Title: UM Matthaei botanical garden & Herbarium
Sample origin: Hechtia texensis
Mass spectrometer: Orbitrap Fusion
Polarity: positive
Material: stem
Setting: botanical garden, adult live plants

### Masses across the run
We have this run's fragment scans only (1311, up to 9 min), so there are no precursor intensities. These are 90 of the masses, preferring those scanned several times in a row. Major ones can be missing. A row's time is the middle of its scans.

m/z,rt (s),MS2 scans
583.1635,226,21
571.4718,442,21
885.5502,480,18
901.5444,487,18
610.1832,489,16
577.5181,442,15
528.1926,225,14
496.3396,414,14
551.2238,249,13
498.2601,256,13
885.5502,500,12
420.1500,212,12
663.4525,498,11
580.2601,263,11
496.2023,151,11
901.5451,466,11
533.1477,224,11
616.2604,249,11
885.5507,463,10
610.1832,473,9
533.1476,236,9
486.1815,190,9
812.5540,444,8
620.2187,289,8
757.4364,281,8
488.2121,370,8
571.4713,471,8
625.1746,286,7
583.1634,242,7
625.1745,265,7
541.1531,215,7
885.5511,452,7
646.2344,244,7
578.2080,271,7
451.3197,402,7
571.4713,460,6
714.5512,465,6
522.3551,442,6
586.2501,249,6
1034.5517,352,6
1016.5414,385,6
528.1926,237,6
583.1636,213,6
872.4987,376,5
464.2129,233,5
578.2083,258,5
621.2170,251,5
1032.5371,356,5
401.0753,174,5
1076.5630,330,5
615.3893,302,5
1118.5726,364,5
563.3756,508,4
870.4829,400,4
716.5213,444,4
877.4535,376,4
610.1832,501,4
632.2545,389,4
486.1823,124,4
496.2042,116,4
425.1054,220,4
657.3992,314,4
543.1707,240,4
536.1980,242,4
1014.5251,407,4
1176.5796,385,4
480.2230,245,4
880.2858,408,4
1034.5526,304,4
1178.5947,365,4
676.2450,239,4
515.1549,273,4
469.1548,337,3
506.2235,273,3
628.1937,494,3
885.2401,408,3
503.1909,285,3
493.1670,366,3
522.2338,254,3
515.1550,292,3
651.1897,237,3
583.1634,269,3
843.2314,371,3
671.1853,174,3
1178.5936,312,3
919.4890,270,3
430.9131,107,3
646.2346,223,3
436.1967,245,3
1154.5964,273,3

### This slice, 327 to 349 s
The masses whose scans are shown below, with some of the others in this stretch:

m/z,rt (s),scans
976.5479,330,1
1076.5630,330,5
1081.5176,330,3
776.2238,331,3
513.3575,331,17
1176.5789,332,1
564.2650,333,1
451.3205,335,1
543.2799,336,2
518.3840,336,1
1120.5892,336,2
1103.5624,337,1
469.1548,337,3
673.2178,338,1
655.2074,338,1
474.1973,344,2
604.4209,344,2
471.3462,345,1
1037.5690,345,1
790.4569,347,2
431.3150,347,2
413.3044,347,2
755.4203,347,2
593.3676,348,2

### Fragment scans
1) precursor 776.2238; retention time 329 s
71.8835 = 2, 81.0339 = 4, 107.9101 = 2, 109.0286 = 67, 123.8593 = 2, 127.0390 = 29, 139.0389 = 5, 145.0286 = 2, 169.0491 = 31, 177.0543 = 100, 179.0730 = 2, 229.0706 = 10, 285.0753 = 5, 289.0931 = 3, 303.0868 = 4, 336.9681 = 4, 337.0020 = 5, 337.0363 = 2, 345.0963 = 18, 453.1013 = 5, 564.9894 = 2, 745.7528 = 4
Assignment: Small ions: 127.0390 C6H7O3+, 109.0286 C6H5O2+.

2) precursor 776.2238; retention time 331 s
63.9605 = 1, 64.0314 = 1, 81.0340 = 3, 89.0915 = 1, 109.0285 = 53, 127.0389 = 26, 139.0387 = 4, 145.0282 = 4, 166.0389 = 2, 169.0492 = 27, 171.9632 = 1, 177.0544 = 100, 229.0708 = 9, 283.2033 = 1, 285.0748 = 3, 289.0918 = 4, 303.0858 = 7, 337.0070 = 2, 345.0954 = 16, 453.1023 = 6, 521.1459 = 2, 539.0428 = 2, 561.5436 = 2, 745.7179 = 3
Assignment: Small ions: 127.0389 C6H7O3+, 109.0285 C6H5O2+.

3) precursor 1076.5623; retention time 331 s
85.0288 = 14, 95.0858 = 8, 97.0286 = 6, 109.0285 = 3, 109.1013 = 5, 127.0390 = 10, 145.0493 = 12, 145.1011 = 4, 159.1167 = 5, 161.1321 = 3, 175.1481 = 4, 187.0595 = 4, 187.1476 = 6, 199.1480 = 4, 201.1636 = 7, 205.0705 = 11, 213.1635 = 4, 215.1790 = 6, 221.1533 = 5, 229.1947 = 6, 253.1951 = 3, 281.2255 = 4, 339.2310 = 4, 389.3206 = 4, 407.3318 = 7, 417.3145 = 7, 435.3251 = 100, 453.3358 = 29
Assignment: C52H86NO22+; most likely C52H82O22 as [M+NH4]+. No structure assigned. Confidence 0.99.
Annotated peaks:
- 453.3358 = C30H45O3+
- 435.3251 = C30H43O2+
- 417.3145 = C30H41O+
- 407.3318 = C29H43O+
- 389.3206 = C29H41+
- 281.2255 = C21H29+
- 229.1947 = C17H25+
- 221.1533 = C14H21O2+
- 215.1790 = C16H23+
- 205.0705 = C8H13O6+
- 201.1636 = C15H21+
- 199.1480 = C15H19+
- 187.1476 = C14H19+
- 187.0595 = C8H11O5+
- 159.1167 = C12H15+
- 145.0493 = C6H9O4+
- 127.0390 = C6H7O3+
- 109.1013 = C8H13+
- 97.0286 = C5H5O2+
- 95.0858 = C7H11+
- 85.0288 = C4H5O2+

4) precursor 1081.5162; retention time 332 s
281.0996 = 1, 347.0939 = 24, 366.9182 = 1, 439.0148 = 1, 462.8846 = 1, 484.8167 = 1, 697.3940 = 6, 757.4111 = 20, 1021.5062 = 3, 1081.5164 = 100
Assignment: Appears at about the same time as scan 3, and the two masses fit one molecule, C52H82O22, as [M+NH4]+ there and [M+Na]+ here. So this ion is probably C52H82NaO22+.
Annotated peaks:
- 1081.5164 = precursor
- 757.4111 = C40H62NaO12+
- 347.0939 = C12H20NaO10+

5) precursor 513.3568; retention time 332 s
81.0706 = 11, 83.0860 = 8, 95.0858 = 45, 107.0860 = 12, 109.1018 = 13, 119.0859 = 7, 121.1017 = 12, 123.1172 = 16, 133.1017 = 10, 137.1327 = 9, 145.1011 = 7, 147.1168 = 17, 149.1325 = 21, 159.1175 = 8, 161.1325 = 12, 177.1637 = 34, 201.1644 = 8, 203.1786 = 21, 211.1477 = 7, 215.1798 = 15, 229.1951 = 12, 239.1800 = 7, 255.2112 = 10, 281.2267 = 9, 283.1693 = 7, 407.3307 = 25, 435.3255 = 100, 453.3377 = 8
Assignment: The ion is C32H49O5+. Confidence 1.00.
Annotated peaks:
- 453.3377 = C30H45O3+ (C2H4O2 lost)
- 435.3255 = C30H43O2+ (C2H6O3 lost)
- 407.3307 = C29H43O+
- 283.1693 = C19H23O2+
- 281.2267 = C21H29+
- 255.2112 = C19H27+
- 239.1800 = C18H23+
- 229.1951 = C17H25+
- 215.1798 = C16H23+
- 211.1477 = C16H19+
- 203.1786 = C15H23+
- 201.1644 = C15H21+
- 177.1637 = C13H21+
- 161.1325 = C12H17+
- 159.1175 = C12H15+
- 149.1325 = C11H17+
- 147.1168 = C11H15+
- 145.1011 = C11H13+
- 137.1327 = C10H17+
- 133.1017 = C10H13+
- 123.1172 = C9H15+
- 121.1017 = C9H13+
- 119.0859 = C9H11+
- 109.1018 = C8H13+
- 107.0860 = C8H11+
- 95.0858 = C7H11+
- 83.0860 = C6H11+
- 81.0706 = C6H9+

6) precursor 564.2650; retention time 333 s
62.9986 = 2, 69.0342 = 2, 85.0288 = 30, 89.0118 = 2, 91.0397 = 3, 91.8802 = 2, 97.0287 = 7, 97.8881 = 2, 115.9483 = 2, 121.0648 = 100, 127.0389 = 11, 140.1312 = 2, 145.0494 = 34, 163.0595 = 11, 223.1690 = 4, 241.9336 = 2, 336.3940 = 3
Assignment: C25H42NO13+; most likely C25H38O13 as [M+NH4]+. No structure assigned. Confidence 0.85.
Annotated peaks:
- 163.0595 = C6H11O5+
- 145.0494 = C6H9O4+
- 127.0389 = C6H7O3+
- 121.0648 = C8H9O+
- 97.0287 = C5H5O2+
- 85.0288 = C4H5O2+

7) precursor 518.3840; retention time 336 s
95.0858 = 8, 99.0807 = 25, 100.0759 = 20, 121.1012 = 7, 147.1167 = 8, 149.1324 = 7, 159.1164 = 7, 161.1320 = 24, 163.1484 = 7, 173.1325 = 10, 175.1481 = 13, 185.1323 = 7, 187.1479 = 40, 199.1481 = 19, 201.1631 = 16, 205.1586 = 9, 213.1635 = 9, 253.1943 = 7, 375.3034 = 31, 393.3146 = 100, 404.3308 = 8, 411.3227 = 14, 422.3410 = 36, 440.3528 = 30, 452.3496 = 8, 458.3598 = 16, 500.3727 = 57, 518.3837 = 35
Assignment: The ion is C31H52NO5+. Confidence 1.00.
Annotated peaks:
- 518.3837 = precursor
- 500.3727 = C31H50NO4+ (H2O lost)
- 440.3528 = C29H46NO2+ (C2H6O3 lost)
- 422.3410 = C29H44NO+
- 404.3308 = C29H42N+
- 393.3146 = C28H41O+
- 375.3034 = C28H39+
- 253.1943 = C19H25+
- 213.1635 = C16H21+
- 205.1586 = C14H21O+
- 201.1631 = C15H21+
- 199.1481 = C15H19+
- 187.1479 = C14H19+
- 185.1323 = C14H17+
- 175.1481 = C13H19+
- 173.1325 = C13H17+
- 163.1484 = C12H19+
- 161.1320 = C12H17+
- 159.1164 = C12H15+
- 149.1324 = C11H17+
- 147.1167 = C11H15+
- 121.1012 = C9H13+
- 100.0759 = C5H10NO+
- 99.0807 = C6H11O+
- 95.0858 = C7H11+

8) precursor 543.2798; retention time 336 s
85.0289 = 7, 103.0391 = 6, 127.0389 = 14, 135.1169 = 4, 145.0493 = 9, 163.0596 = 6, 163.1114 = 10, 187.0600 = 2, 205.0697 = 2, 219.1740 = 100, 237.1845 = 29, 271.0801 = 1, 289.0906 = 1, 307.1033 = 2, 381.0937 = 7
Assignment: The ion is C27H43O11+. Confidence 0.99.
Annotated peaks:
- 237.1845 = C15H25O2+
- 219.1740 = C15H23O+
- 163.1114 = C11H15O+
- 163.0596 = C6H11O5+
- 145.0493 = C6H9O4+
- 127.0389 = C6H7O3+
- 103.0391 = C4H7O3+
- 85.0289 = C4H5O2+
Ranked candidates for C27H42O11 [M+H]+:
- 0.05 CC1=C2CC(C(C)(C)OC3OC(COC(=O)CC(C)(O)CC(=O)O)C(O)C(O)C3O)CCC(C)C2CC1=O (in silico)
- 0.05 CC1=CC(=O)CC(C)C12CCC(C(C)(C)OC1OC(COC(=O)CC(C)(O)CC(=O)O)C(O)C(O)C1O)C2 (in silico)
- 0.90 not listed

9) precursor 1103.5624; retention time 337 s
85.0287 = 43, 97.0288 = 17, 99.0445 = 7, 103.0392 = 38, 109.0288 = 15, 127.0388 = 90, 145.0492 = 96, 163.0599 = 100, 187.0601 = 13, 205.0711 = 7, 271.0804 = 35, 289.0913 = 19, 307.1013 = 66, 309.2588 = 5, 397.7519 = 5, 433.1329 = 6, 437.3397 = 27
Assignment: The ion is C54H87O23+. Confidence 0.99. Class: Prenol lipids.
Annotated peaks:
- 437.3397 = C30H45O2+
- 433.1329 = C18H25O12+
- 309.2588 = C23H33+
- 307.1013 = C12H19O9+
- 289.0913 = C12H17O8+
- 271.0804 = C12H15O7+
- 205.0711 = C8H13O6+
- 187.0601 = C8H11O5+
- 163.0599 = C6H11O5+
- 145.0492 = C6H9O4+
- 127.0388 = C6H7O3+
- 109.0288 = C6H5O2+
- 103.0392 = C4H7O3+
- 99.0445 = C5H7O2+
- 97.0288 = C5H5O2+
- 85.0287 = C4H5O2+

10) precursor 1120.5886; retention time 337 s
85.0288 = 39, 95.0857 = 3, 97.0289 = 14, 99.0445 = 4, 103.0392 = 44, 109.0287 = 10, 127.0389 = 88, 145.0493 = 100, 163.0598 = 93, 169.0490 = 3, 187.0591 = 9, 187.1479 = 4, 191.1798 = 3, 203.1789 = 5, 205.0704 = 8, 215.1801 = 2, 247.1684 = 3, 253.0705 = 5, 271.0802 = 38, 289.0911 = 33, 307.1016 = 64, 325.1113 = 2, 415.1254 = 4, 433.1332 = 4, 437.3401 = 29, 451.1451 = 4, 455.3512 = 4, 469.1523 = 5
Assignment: Tentative composition C54H90NO23+. Confidence 0.67.
Annotated peaks:
- 455.3512 = C30H47O3+
- 451.1451 = C18H27O13+
- 437.3401 = C30H45O2+
- 433.1332 = C18H25O12+
- 307.1016 = C12H19O9+
- 289.0911 = C12H17O8+
- 271.0802 = C12H15O7+
- 253.0705 = C12H13O6+
- 205.0704 = C8H13O6+
- 203.1789 = C15H23+
- 163.0598 = C6H11O5+
- 145.0493 = C6H9O4+
- 127.0389 = C6H7O3+
- 109.0287 = C6H5O2+
- 103.0392 = C4H7O3+
- 99.0445 = C5H7O2+
- 97.0289 = C5H5O2+
- 85.0288 = C4H5O2+

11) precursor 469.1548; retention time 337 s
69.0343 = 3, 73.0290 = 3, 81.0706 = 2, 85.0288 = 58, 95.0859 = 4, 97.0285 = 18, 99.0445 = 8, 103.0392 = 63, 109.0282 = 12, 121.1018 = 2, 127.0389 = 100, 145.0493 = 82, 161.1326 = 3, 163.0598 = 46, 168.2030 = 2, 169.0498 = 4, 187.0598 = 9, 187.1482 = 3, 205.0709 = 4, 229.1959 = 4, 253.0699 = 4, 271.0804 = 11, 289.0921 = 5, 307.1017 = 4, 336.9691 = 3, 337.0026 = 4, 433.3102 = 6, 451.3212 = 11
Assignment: The ion is C18H29O14+. Confidence 0.98.
Annotated peaks:
- 307.1017 = C12H19O9+
- 289.0921 = C12H17O8+
- 271.0804 = C12H15O7+
- 205.0709 = C8H13O6+
- 187.0598 = C8H11O5+
- 163.0598 = C6H11O5+
- 145.0493 = C6H9O4+
- 127.0389 = C6H7O3+
- 109.0282 = C6H5O2+
- 103.0392 = C4H7O3+
- 99.0445 = C5H7O2+
- 97.0285 = C5H5O2+
- 85.0288 = C4H5O2+

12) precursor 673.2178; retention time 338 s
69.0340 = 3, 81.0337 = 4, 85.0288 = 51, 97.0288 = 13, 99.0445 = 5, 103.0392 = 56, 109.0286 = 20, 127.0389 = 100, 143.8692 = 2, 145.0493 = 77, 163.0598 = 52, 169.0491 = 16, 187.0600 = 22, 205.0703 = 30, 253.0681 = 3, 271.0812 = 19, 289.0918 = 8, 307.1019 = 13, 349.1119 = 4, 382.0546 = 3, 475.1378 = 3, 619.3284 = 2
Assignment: The ion is C26H41O20+. Confidence 0.98.
Annotated peaks:
- 307.1019 = C12H19O9+
- 289.0918 = C12H17O8+
- 271.0812 = C12H15O7+
- 205.0703 = C8H13O6+
- 187.0600 = C8H11O5+
- 169.0491 = C8H9O4+
- 163.0598 = C6H11O5+
- 145.0493 = C6H9O4+
- 127.0389 = C6H7O3+
- 109.0286 = C6H5O2+
- 103.0392 = C4H7O3+
- 99.0445 = C5H7O2+
- 97.0288 = C5H5O2+
- 85.0288 = C4H5O2+

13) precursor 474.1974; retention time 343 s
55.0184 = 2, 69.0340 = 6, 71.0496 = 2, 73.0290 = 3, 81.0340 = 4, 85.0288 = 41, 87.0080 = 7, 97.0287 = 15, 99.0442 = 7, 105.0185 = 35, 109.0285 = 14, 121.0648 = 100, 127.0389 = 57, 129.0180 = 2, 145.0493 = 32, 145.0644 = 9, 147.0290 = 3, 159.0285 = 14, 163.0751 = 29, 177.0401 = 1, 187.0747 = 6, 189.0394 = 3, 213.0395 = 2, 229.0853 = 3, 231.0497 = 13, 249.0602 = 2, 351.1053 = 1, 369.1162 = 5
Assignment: C21H32NO11+; most likely C21H28O11 as [M+NH4]+. No structure assigned. Confidence 0.97.
Annotated peaks:
- 231.0497 = C9H11O7+
- 187.0747 = C12H11O2+
- 163.0751 = C10H11O2+
- 159.0285 = C6H7O5+
- 145.0644 = C10H9O+
- 145.0493 = C6H9O4+
- 127.0389 = C6H7O3+
- 121.0648 = C8H9O+
- 109.0285 = C6H5O2+
- 105.0185 = C3H5O4+
- 99.0442 = C5H7O2+
- 97.0287 = C5H5O2+
- 87.0080 = C3H3O3+
- 85.0288 = C4H5O2+
- 81.0340 = C5H5O+
- 69.0340 = C4H5O+

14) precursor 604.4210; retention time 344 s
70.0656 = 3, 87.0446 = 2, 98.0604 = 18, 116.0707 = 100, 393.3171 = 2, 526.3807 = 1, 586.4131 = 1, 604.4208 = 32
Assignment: The ion is C35H58NO7+. Confidence 0.96.
Annotated peaks:
- 604.4208 = precursor
- 116.0707 = C5H10NO2+
- 98.0604 = C5H8NO+

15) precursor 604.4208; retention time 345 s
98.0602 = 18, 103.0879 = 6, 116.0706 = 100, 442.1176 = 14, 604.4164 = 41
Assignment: C35H58NO7+; most likely C35H57NO7 as [M+H]+. No structure assigned. This scan alone may not settle the call. Confidence 0.77.
Annotated peaks:
- 604.4164 = precursor
- 116.0706 = C5H10NO2+
- 98.0602 = C5H8NO+
Ranked candidates for C35H57NO7 [M+H]+:
- 0.10 CC(C)(O)C(O)C1CCC2C(CC3C4CCC5C(C)(C)C(OC6CN(CCC(=O)O)CCO6)CCC56CC46CCC23C)O1
- 0.90 not listed

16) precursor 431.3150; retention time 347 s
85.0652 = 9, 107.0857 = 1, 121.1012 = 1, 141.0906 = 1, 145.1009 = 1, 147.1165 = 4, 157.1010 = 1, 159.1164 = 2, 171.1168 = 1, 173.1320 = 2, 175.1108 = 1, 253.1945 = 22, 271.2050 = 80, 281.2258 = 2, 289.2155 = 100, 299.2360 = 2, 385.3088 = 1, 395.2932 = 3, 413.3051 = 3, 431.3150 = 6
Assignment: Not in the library, but it fragments like Chlorogenin (CC1CCC2(OC1)OC1CC3C4CC(O)C5CC(O)CCC5(C)C4CCC3(C)C1C2C) offset by -2.0157 = -H2. So [M+H]+ of C27H42O4. Most simply two fewer hydrogens (one more ring or double bond), position undetermined. The scaffold is a hypothesis.
Annotated peaks:
- 431.3150 = precursor
- 413.3051 = C27H41O3+ (H2O lost)
- 395.2932 = C27H39O2+ (2 H2O lost)
- 299.2360 = C21H31O+
- 289.2155 = C19H29O2+
- 281.2258 = C21H29+
- 271.2050 = C19H27O+
- 253.1945 = C19H25+
- 159.1164 = C12H15+
- 157.1010 = C12H13+

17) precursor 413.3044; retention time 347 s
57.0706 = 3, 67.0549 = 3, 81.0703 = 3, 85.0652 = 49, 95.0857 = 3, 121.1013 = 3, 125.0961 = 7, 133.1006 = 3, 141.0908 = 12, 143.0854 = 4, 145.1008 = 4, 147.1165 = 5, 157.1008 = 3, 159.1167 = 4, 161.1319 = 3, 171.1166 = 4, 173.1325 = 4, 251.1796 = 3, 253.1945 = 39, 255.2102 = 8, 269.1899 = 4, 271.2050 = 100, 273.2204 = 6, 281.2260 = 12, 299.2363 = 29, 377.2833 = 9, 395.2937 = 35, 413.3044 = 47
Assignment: Elutes with scan 16, and together they fit one molecule, C27H42O4, as [M+H]+ there and [M+H-H2O]+ here. That would make the ion C27H41O3+.
Annotated peaks:
- 413.3044 = precursor
- 395.2937 = C27H39O2+ (H2O lost)
- 377.2833 = C27H37O+ (2 H2O lost)
- 299.2363 = C21H31O+
- 281.2260 = C21H29+
- 273.2204 = C19H29O+
- 271.2050 = C19H27O+
- 255.2102 = C19H27+
- 253.1945 = C19H25+
- 159.1167 = C12H15+
- 147.1165 = C11H15+
- 143.0854 = C11H11+
- 141.0908 = C8H13O2+
- 125.0961 = C8H13O+
- 85.0652 = C5H9O+

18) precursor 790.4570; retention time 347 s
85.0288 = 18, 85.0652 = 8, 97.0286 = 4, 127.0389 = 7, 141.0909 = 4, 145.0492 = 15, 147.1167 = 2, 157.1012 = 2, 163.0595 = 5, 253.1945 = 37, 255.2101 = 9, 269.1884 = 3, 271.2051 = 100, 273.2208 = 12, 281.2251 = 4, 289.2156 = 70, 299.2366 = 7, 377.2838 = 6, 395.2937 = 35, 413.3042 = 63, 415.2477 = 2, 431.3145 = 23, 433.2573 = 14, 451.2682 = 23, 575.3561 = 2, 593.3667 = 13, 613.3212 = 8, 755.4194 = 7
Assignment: C39H68NO15+; most likely C39H64O15 as [M+NH4]+. No structure assigned. Confidence 1.00. Class: Steroids and steroid derivatives.
Annotated peaks:
- 755.4194 = C39H63O14+ (H2O + NH3 lost)
- 613.3212 = C31H49O12+
- 593.3667 = C33H53O9+
- 451.2682 = C25H39O7+
- 433.2573 = C25H37O6+
- 431.3145 = C27H43O4+
- 413.3042 = C27H41O3+
- 395.2937 = C27H39O2+
- 377.2838 = C27H37O+
- 299.2366 = C21H31O+
- 289.2156 = C19H29O2+
- 273.2208 = C19H29O+
- 271.2051 = C19H27O+
- 255.2101 = C19H27+
- 253.1945 = C19H25+
- 163.0595 = C6H11O5+
- 145.0492 = C6H9O4+
- 127.0389 = C6H7O3+
- 85.0652 = C5H9O+
- 85.0288 = C4H5O2+

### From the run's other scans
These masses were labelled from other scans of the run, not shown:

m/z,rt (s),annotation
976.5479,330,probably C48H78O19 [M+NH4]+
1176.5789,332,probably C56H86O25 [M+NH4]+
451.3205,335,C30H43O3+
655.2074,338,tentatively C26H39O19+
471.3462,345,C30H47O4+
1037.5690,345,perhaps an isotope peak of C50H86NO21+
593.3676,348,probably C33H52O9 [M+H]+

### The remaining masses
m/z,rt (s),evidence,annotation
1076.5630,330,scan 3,probably C52H82O22 [M+NH4]+
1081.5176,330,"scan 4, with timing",probably [M+Na]+ of the molecule that gives 1076.5630 (C52H82O22)
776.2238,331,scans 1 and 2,unknown
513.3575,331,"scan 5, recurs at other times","C32H49O5+ (perhaps background, or a peak's tail)"
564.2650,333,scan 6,probably C25H38O13 [M+NH4]+
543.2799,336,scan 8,C27H43O11+
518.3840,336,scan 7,C31H52NO5+
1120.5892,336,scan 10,tentatively C54H90NO23+
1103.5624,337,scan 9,C54H87O23+
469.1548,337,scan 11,C18H29O14+
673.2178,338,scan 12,C26H41O20+
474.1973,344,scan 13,probably C21H28O11 [M+NH4]+
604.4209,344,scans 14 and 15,probably C35H57NO7 [M+H]+
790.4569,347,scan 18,probably C39H64O15 [M+NH4]+
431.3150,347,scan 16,probably C27H42O4 [M+H]+
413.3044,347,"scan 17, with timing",probably [M+H-H2O]+ of the molecule that gives 431.3150 (C27H42O4)
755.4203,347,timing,probably [M+H-H2O]+ of the molecule that gives 790.4569 (C39H64O15)

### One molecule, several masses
- At 330 s, 2 masses probably come from one molecule, C52H82O22: 1076.5630 [M+NH4]+ and 1081.5176 [M+Na]+.
- At 347 s, 2 masses probably come from one molecule, C39H64O15: 790.4569 [M+NH4]+ and 755.4203 [M+H-H2O]+.
- At 347 s, 2 masses probably come from one molecule, C27H42O4: 431.3150 [M+H]+ and 413.3044 [M+H-H2O]+.